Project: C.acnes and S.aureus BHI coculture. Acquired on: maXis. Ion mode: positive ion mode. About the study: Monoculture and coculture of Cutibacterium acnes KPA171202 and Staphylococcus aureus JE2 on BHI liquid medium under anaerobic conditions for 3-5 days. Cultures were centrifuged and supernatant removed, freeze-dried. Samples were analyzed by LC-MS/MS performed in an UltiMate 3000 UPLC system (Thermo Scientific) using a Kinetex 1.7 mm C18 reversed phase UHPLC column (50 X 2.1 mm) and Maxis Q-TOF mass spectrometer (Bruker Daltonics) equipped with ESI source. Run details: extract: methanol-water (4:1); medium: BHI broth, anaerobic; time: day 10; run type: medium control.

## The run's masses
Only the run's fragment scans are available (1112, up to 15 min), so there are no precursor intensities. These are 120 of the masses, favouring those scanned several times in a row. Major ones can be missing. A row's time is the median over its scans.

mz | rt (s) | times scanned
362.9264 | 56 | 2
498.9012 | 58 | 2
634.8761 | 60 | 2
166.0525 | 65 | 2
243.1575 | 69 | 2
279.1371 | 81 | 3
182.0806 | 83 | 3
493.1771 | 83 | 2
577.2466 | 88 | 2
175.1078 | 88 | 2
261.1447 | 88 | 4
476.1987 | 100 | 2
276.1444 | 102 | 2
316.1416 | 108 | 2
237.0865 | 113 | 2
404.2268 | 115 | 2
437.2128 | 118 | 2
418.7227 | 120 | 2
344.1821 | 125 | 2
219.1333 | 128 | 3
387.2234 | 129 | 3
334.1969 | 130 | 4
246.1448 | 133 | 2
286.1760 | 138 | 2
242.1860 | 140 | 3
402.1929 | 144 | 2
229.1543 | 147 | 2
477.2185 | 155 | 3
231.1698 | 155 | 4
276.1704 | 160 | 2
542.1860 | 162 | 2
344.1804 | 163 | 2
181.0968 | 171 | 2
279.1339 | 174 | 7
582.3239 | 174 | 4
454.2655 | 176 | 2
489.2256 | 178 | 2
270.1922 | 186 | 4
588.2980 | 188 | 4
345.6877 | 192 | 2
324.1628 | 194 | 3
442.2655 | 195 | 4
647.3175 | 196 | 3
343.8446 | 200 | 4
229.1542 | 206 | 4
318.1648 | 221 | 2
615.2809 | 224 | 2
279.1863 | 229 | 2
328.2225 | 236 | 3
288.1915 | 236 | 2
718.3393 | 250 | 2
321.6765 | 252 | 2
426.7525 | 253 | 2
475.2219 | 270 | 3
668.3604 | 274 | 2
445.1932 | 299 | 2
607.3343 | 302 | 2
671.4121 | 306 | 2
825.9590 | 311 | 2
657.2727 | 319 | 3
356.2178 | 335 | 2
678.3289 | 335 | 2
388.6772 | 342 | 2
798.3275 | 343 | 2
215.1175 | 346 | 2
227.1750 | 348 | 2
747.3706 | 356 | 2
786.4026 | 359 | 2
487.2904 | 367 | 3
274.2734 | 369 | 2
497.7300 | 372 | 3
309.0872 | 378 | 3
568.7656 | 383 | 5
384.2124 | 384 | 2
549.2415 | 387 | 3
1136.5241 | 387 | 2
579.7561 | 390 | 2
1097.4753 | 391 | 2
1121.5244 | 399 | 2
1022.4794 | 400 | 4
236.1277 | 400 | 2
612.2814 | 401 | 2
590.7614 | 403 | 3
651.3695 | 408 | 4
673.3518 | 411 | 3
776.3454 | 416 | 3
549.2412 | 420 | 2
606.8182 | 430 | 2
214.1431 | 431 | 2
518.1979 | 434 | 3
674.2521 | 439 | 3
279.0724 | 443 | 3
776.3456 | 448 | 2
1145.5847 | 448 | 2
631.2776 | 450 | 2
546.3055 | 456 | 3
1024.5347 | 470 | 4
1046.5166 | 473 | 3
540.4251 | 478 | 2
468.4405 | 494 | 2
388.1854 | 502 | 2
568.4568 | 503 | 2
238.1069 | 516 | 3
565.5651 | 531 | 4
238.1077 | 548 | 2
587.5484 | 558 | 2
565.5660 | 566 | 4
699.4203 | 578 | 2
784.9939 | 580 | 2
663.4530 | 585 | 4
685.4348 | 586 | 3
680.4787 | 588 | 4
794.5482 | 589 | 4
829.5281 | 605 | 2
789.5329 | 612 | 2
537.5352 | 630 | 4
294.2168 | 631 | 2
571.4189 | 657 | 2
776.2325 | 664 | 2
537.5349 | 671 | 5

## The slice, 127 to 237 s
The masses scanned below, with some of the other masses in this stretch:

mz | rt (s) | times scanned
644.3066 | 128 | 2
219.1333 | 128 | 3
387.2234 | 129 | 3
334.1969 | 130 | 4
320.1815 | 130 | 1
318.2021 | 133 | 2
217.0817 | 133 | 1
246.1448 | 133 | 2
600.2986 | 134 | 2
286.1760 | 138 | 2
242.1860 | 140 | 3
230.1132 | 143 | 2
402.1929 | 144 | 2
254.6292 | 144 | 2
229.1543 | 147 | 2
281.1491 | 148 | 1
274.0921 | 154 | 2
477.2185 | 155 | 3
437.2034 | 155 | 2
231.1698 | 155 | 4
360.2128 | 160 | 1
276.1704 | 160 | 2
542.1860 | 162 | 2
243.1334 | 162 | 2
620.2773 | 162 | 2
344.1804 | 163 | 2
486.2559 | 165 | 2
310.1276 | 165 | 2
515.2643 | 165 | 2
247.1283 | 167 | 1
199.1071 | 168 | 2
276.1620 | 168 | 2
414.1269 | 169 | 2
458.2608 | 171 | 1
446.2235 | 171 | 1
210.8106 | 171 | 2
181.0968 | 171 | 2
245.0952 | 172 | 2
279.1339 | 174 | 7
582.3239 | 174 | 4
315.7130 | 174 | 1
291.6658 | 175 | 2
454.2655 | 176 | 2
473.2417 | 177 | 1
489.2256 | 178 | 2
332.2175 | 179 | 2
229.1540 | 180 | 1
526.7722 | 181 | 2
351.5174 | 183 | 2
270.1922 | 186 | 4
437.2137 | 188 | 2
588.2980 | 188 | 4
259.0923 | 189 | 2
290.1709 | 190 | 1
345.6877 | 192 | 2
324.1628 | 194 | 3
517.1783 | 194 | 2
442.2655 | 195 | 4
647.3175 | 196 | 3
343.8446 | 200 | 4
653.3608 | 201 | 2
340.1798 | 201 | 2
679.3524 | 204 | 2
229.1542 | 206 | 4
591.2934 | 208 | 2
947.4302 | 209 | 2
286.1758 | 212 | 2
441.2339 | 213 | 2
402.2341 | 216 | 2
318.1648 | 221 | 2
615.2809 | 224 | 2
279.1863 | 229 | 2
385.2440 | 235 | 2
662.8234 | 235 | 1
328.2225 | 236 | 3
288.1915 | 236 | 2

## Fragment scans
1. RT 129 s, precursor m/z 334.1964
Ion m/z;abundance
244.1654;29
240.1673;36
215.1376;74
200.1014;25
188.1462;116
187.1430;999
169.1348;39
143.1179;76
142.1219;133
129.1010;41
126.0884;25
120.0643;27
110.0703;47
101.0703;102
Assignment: Ion C14H28N3O6+, likely [M+H]+ of C14H27N3O6; structure open. Confidence 0.99. Likely class: Polypeptides.
Possible structures for C14H27N3O6 [M+H]+ (probability):
  Leu-Thr-Thr, CC(C)CC(N)C(=O)NC(C(=O)NC(C(=O)O)C(C)O)C(C)O (10%)
  Ile-Thr-Thr, CCC(C)C(N)C(=O)NC(C(=O)NC(C(=O)O)C(C)O)C(C)O (4%)
  Thr-Ile-Thr, CCC(C)C(NC(=O)C(N)C(C)O)C(=O)NC(C(=O)O)C(C)O (4%)
  other (82%)
Annotated peaks:
  m/z 215.1376 C10H19N2O3+
  m/z 187.1430 C9H19N2O2+
  m/z 143.1179 C7H15N2O+
  m/z 142.1219 C8H16NO+
  m/z 129.1010 C6H13N2O+
  m/z 110.0703 C5H8N3+
  m/z 101.0703 C4H9N2O+

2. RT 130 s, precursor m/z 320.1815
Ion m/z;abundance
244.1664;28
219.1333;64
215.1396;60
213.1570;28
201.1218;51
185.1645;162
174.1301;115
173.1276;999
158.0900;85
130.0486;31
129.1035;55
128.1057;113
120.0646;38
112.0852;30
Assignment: Ion C13H26N3O6+, likely [M+H]+ of C13H25N3O6; structure open. Confidence 0.98.
Annotated peaks:
  m/z 219.1333 C9H19N2O4+
  m/z 201.1218 C9H17N2O3+
  m/z 185.1645 C10H21N2O+
  m/z 173.1276 C8H17N2O2+
  m/z 128.1057 C7H14NO+

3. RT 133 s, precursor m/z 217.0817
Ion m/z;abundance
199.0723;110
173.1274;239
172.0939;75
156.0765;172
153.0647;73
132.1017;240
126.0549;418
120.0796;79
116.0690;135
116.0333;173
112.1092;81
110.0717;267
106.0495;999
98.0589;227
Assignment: The ion is C8H13N2O5+. Confidence 0.99.
Possible structures (probability):
  O=C1CCC(C(=O)NC(CO)C(=O)O)N1 as [M+H]+ (8%)
  H-glu-ser-oh, NC(CCC(=O)O)C(=O)NC(CO)C(=O)O as [M+H-H2O]+ (3%)
  other (89%)
Annotated peaks:
  m/z 153.0647 C7H9N2O2+ loss of CH2O2 + H2O
  m/z 126.0549 C6H8NO2+ loss of C2H5NO3
  m/z 116.0333 C4H6NO3+
  m/z 106.0495 C3H8NO3+
  m/z 98.0589 C5H8NO+

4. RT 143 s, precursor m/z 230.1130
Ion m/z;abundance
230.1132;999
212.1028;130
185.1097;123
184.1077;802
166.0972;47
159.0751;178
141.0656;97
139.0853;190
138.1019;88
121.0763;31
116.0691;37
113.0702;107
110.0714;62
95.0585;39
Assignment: Ion C9H16N3O4+, likely [M+H]+ of C9H15N3O4; structure open. Confidence 0.95. Likely class: Carboxylic acids and derivatives.
Annotated peaks:
  m/z 230.1132 precursor
  m/z 212.1028 C9H14N3O3+ loss of H2O
  m/z 184.1077 C8H14N3O2+ loss of CH2O2
  m/z 166.0972 C8H12N3O+ loss of CH2O2 + H2O
  m/z 159.0751 C6H11N2O3+ loss of C3H5NO
  m/z 141.0656 C6H9N2O2+ loss of C3H7NO2
  m/z 139.0853 C7H11N2O+ loss of C2H5NO3
  m/z 138.1019 C7H12N3+ loss of C2H4O4
  m/z 116.0691 C5H10NO2+
  m/z 113.0702 C5H9N2O+
  m/z 110.0714 C5H8N3+

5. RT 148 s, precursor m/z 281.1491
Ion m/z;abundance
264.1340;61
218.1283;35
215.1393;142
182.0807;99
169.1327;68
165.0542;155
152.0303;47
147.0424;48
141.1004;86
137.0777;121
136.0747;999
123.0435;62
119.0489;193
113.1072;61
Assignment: Ion C14H21N2O4+, likely [M+H]+ of C14H20N2O4; structure open. Confidence 0.98. Likely class: Carboxylic acids and derivatives.
Annotated peaks:
  m/z 182.0807 C9H12NO3+ loss of C5H9NO
  m/z 169.1327 C9H17N2O+
  m/z 165.0542 C9H9O3+
  m/z 147.0424 C9H7O2+
  m/z 136.0747 C8H10NO+
  m/z 123.0435 C7H7O2+
  m/z 119.0489 C8H7O+
  m/z 113.1072 C6H13N2+

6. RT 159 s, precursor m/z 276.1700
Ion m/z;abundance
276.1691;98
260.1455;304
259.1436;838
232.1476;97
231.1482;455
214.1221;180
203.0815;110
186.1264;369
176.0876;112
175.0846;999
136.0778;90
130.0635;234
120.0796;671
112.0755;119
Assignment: Neutral losses: NH3 to 259.1436, CH3NO to 231.1482. Low-mass fragments fit 120.0796 C8H10N+, 112.0755 C6H10NO+.

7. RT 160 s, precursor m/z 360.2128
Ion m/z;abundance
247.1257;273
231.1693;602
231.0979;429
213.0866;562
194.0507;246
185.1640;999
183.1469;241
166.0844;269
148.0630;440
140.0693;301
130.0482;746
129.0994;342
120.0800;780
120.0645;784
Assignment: Ion C16H30N3O6+, likely [M+H]+ of C16H29N3O6; structure open. Confidence 0.92.
Annotated peaks:
  m/z 231.1693 C11H23N2O3+
  m/z 213.0866 C9H13N2O4+
  m/z 185.1640 C10H21N2O+
  m/z 148.0630 C8H8N2O+•
  m/z 140.0693 C7H10NO2+
  m/z 120.0800 C8H10N+
  m/z 120.0645 C4H10NO3+

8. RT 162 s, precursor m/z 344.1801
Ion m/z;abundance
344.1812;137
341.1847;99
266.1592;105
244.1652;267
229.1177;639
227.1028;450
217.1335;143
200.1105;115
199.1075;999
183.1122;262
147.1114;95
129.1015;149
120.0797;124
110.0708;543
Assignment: Ion C15H26N3O6+, likely [M+H]+ of C15H25N3O6; structure open. Confidence 0.94. Likely class: Carboxylic acids and derivatives.
Annotated peaks:
  m/z 344.1812 precursor
  m/z 266.1592 C11H24NO6+ loss of C4H2N2
  m/z 244.1652 C11H22N3O3+
  m/z 229.1177 C10H17N2O4+
  m/z 217.1335 C13H17N2O+
  m/z 199.1075 C9H15N2O3+
  m/z 183.1122 C9H15N2O2+
  m/z 147.1114 C6H15N2O2+
  m/z 129.1015 C6H13N2O+
  m/z 120.0797 C8H10N+
  m/z 110.0708 C5H8N3+

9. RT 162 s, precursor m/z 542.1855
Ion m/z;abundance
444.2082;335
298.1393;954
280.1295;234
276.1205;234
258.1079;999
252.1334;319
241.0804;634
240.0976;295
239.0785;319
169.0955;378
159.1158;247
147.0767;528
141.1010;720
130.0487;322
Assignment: Ion C18H33N5O12P+, likely [M+H]+ of C18H32N5O12P; structure open. Confidence 0.97. Likely class: Polypeptides.
Annotated peaks:
  m/z 444.2082 C18H30N5O8+ loss of H3PO4
  m/z 280.1295 C11H23NO5P+
  m/z 252.1334 C12H18N3O3+
  m/z 241.0804 C10H13N2O5+
  m/z 239.0785 C7H16N2O5P+
  m/z 169.0955 C8H13N2O2+
  m/z 159.1158 C12H15+
  m/z 147.0767 C5H11N2O3+
  m/z 141.1010 C7H13N2O+
  m/z 130.0487 C5H8NO3+

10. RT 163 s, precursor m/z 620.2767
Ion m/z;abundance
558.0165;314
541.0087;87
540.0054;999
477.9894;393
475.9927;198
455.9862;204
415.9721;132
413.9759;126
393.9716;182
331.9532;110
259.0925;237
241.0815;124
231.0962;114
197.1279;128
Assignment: Ion C25H42N5O13+, likely [M+H]+ of C25H41N5O13; structure open. Some main peaks are unassigned, so the spectrum may be mixed.

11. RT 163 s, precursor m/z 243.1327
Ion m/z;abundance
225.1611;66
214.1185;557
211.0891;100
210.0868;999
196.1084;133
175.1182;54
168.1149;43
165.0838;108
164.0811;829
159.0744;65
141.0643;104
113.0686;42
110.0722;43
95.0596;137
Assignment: Tentative composition C11H19N2O4+. This scan alone may not settle the call.

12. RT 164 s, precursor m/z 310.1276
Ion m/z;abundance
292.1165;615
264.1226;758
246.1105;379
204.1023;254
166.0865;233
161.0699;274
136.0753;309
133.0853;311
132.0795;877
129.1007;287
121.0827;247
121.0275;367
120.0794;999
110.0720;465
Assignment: Ion C15H20NO6+, likely [M+H]+ of C15H19NO6; structure open. Confidence 0.87.
Annotated peaks:
  m/z 292.1165 C15H18NO5+ loss of H2O
  m/z 264.1226 C14H18NO4+ loss of CH2O2
  m/z 246.1105 C14H16NO3+ loss of CH2O2 + H2O
  m/z 136.0753 C8H10NO+
  m/z 132.0795 C9H10N+
  m/z 121.0275 C7H5O2+
  m/z 120.0794 C8H10N+

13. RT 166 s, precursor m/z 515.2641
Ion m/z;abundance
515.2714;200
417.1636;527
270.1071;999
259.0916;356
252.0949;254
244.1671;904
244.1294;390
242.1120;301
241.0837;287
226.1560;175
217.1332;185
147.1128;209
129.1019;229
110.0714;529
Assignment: Low-mass fragments fit 129.1019 C6H13N2O+.

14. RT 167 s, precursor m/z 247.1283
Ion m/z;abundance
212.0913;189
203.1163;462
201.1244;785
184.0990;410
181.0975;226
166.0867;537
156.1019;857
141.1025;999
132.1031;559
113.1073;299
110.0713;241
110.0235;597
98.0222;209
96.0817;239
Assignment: Tentative composition C10H19N2O5+. This scan alone may not settle the call.

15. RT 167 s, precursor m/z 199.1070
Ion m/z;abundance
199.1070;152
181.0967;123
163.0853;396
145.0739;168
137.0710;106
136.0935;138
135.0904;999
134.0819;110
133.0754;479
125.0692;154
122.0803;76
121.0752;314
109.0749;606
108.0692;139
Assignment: Ion C9H15N2O3+, likely [M+H]+ of C9H14N2O3; structure open. Confidence 0.98. Likely class: Diazines.
Possible structures for C9H14N2O3 [M+H]+ (probability):
  2-Methyl-3-(2',3',4'-trihydroxybutyl)pyrazine, Cc1nccnc1CC(O)C(O)CO (19%)
  4-(6-methylpyrazin-2-yl)butane-1,2,3-triol, Cc1cncc(CC(O)C(O)CO)n1 (17%)
  other (64%)
Annotated peaks:
  m/z 199.1070 precursor
  m/z 181.0967 C9H13N2O2+ loss of H2O
  m/z 163.0853 C9H11N2O+ loss of 2 H2O
  m/z 137.0710 C7H9N2O+ loss of C2H6O2
  m/z 135.0904 C8H11N2+ loss of CH2O2 + H2O
  m/z 133.0754 C8H9N2+
  m/z 121.0752 C7H9N2+ loss of C2H6O3
  m/z 109.0749 C6H9N2+ loss of C3H6O3

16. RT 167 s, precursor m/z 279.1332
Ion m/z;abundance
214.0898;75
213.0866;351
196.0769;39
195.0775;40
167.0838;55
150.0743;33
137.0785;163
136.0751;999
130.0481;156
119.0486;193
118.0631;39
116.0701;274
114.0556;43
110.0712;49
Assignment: Ion C14H19N2O4+, likely [M+H]+ of C14H18N2O4; structure open. Confidence 0.88. Likely class: Carboxylic acids and derivatives. This scan alone may not settle the call.
Annotated peaks:
  m/z 213.0866 C9H13N2O4+ loss of C5H6
  m/z 167.0838 C13H11+
  m/z 136.0751 C8H10NO+
  m/z 119.0486 C8H7O+
  m/z 116.0701 C5H10NO2+

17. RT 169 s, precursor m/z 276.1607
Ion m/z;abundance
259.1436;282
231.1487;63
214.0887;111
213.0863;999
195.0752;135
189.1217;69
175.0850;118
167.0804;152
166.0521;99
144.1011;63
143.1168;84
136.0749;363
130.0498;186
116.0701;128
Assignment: Low-mass fragments fit 144.1011 C7H14NO2+, 130.0498 C5H8NO3+, 116.0701 C5H10NO2+.

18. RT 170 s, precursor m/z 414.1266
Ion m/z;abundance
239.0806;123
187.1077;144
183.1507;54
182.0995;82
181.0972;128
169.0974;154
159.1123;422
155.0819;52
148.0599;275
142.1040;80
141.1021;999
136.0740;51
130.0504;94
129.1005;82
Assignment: Ion C13H25N3O10P+, likely [M+H]+ of C13H24N3O10P; structure open. Confidence 0.90.
Possible structures for C13H24N3O10P [M+H]+ (probability):
  CC(C)C(NC(=O)C(N)COP(=O)(O)O)C(=O)NC(CCC(=O)O)C(=O)O (in silico) (19%)
  other (81%)
Annotated peaks:
  m/z 187.1077 C8H15N2O3+
  m/z 159.1123 C7H15N2O2+
  m/z 155.0819 C5H16O3P+
  m/z 148.0599 C5H10NO4+
  m/z 141.1021 C7H13N2O+

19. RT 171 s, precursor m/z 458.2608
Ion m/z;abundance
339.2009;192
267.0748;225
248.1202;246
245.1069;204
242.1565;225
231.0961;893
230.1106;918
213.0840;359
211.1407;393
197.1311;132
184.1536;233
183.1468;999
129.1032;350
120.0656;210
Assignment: Ion C20H36N5O7+, likely [M+H]+ of C20H35N5O7; structure open. Confidence 0.95.
Annotated peaks:
  m/z 339.2009 C16H27N4O4+
  m/z 245.1069 C17H13N2+
  m/z 231.0961 C9H15N2O5+
  m/z 197.1311 C15H17+
  m/z 120.0656 C4H10NO3+

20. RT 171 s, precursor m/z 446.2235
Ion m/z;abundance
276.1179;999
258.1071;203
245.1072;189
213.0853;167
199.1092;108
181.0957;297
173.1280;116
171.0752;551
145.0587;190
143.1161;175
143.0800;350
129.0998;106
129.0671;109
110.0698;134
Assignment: Tentative composition C18H32N5O8+. This spectrum alone may not be enough to confirm it. Confidence 0.53.
Annotated peaks:
  m/z 276.1179 C10H18N3O6+
  m/z 258.1071 C10H16N3O5+
  m/z 213.0853 C9H13N2O4+
  m/z 199.1092 C12H13N3+•
  m/z 181.0957 C9H13N2O2+
  m/z 173.1280 C8H17N2O2+
  m/z 171.0752 C7H11N2O3+
  m/z 143.0800 C6H11N2O2+

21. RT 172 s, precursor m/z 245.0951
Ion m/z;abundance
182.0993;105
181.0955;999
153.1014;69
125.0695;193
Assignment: Tentatively Cyclo(L-Pro-OMet), C[S+]([O-])CCC1NC(=O)C2CCCN2C1=O or a related isomer (C10H16N2O3S, [M+H]+). Confidence 0.63. Likely class: Carboxylic acids and derivatives.
Annotated peaks:
  m/z 181.0955 C9H13N2O2+ loss of CH4OS
  m/z 153.1014 C8H13N2O+ loss of C2H4O2S
  m/z 125.0695 C6H9N2O+

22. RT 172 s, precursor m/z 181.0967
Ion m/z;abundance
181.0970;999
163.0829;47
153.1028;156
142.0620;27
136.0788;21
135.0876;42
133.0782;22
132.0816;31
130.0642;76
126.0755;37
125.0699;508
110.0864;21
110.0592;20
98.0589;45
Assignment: Appears at about the same time as scan 15, and together they fit one molecule, C9H14N2O3, as [M+H]+ there and [M+H-H2O]+ here. The ion is then C9H13N2O2+.
Annotated peaks:
  m/z 181.0970 precursor
  m/z 125.0699 C6H9N2O+ loss of C3H4O
  m/z 98.0589 C5H8NO+ loss of C4H5NO

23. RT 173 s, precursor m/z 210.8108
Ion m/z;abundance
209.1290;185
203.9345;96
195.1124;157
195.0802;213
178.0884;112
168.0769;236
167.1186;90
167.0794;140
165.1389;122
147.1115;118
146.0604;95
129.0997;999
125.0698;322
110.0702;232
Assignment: No confident match or formula.

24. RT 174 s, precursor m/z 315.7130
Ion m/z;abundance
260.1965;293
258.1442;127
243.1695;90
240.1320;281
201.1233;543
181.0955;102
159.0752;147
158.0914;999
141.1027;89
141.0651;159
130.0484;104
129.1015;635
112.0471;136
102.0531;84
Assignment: Unassigned.

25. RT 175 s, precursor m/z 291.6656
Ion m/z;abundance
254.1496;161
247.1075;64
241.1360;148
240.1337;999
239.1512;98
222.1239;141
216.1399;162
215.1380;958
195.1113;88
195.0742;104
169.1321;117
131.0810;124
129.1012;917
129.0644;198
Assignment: Unknown.

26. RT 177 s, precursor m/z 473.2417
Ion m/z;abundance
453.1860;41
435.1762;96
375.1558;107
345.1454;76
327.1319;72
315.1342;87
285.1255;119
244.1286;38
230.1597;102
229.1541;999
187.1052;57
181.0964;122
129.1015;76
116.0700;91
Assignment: Low-mass fragments fit 129.1015 C6H13N2O+, 116.0700 C5H10NO2+.

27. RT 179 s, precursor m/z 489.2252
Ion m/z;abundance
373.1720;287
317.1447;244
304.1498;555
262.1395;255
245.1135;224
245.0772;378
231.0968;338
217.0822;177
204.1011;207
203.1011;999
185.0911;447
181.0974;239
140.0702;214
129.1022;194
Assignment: Low-mass fragments fit 140.0702 C7H10NO2+, 129.1022 C6H13N2O+.

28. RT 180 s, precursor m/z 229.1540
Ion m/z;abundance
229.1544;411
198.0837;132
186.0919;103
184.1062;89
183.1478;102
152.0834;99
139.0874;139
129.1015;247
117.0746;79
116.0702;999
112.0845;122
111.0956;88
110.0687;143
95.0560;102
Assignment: Tentative composition C11H21N2O3+. Confidence 0.59. Likely class: Carboxylic acids and derivatives.
Annotated peaks:
  m/z 229.1544 precursor
  m/z 183.1478 C10H19N2O+ loss of CH2O2
  m/z 129.1015 C6H13N2O+
  m/z 116.0702 C5H10NO2+

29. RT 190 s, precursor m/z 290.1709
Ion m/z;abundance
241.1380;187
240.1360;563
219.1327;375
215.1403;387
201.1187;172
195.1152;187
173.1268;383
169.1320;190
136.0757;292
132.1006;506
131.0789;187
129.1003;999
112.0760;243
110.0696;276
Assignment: Low-mass fragments fit 136.0757 C8H10NO+.

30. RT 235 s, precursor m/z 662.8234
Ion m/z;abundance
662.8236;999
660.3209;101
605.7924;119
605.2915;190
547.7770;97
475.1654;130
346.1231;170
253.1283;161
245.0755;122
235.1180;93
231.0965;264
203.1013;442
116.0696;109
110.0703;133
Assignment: Low-mass fragments fit 116.0696 C5H10NO2+, 110.0703 C5H8N3+.

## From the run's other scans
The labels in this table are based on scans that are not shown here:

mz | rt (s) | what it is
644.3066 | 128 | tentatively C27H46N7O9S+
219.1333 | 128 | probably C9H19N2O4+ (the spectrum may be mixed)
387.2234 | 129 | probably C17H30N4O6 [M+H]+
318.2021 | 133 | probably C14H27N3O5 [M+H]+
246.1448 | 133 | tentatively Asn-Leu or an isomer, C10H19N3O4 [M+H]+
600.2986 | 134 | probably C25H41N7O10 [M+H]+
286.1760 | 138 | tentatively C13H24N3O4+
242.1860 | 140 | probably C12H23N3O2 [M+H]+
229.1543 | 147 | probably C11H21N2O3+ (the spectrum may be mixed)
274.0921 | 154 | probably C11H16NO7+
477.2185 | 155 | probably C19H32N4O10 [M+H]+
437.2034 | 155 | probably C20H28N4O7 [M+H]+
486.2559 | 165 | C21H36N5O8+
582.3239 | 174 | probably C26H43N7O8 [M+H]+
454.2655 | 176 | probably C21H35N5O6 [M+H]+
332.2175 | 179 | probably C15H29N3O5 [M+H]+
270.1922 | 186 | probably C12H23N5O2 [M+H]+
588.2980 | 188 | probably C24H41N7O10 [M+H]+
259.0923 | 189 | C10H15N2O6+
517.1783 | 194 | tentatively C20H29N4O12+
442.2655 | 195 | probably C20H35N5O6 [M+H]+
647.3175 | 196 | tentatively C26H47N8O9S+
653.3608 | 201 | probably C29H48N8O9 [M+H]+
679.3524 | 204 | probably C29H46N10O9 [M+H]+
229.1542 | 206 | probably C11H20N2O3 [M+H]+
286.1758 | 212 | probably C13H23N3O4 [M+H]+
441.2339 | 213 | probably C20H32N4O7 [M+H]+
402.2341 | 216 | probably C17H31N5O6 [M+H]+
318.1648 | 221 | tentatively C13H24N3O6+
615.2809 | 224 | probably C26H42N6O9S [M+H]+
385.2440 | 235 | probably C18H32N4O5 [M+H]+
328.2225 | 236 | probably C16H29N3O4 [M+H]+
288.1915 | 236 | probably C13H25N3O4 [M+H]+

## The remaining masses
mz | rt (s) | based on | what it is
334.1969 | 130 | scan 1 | probably C14H27N3O6 [M+H]+
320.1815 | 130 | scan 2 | probably C13H25N3O6 [M+H]+
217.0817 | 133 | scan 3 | C8H13N2O5+
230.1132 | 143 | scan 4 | probably C9H15N3O4 [M+H]+
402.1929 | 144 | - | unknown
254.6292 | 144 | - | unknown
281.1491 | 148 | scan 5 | probably C14H20N2O4 [M+H]+
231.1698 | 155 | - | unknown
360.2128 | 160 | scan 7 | probably C16H29N3O6 [M+H]+
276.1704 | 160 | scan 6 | unknown
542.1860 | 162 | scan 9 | probably C18H32N5O12P [M+H]+
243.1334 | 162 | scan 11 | tentatively C11H19N2O4+
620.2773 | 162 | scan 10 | probably C25H41N5O13 [M+H]+ (the spectrum may be mixed)
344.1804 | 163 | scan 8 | probably C15H25N3O6 [M+H]+
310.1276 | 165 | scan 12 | probably C15H19NO6 [M+H]+
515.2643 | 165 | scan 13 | unknown
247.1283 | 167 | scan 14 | tentatively C10H19N2O5+
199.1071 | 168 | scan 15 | probably C9H14N2O3 [M+H]+
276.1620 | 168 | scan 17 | unknown
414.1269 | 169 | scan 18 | probably C13H24N3O10P [M+H]+
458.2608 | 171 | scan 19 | probably C20H35N5O7 [M+H]+
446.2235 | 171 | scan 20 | tentatively C18H32N5O8+
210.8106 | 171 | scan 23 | unknown
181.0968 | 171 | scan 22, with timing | probably [M+H-H2O]+ of the molecule that gives 199.1071 (C9H14N2O3)
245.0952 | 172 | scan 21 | tentatively Cyclo(L-Pro-OMet) or an isomer, C10H16N2O3S [M+H]+
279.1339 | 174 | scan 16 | probably C14H18N2O4 [M+H]+
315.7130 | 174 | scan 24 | unknown
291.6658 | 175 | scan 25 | unknown
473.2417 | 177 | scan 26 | unknown
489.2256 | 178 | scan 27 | unknown
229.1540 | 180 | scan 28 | tentatively C11H21N2O3+
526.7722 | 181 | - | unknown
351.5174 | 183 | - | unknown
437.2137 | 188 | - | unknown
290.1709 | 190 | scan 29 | unknown
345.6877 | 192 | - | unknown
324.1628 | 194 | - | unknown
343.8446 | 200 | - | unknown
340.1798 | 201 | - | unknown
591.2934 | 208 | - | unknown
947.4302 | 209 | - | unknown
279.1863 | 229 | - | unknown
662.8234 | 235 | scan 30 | unknown

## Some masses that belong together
- At 168 s, 2 masses probably come from one molecule, C9H14N2O3: 199.1071 [M+H]+ and 181.0968 [M+H-H2O]+.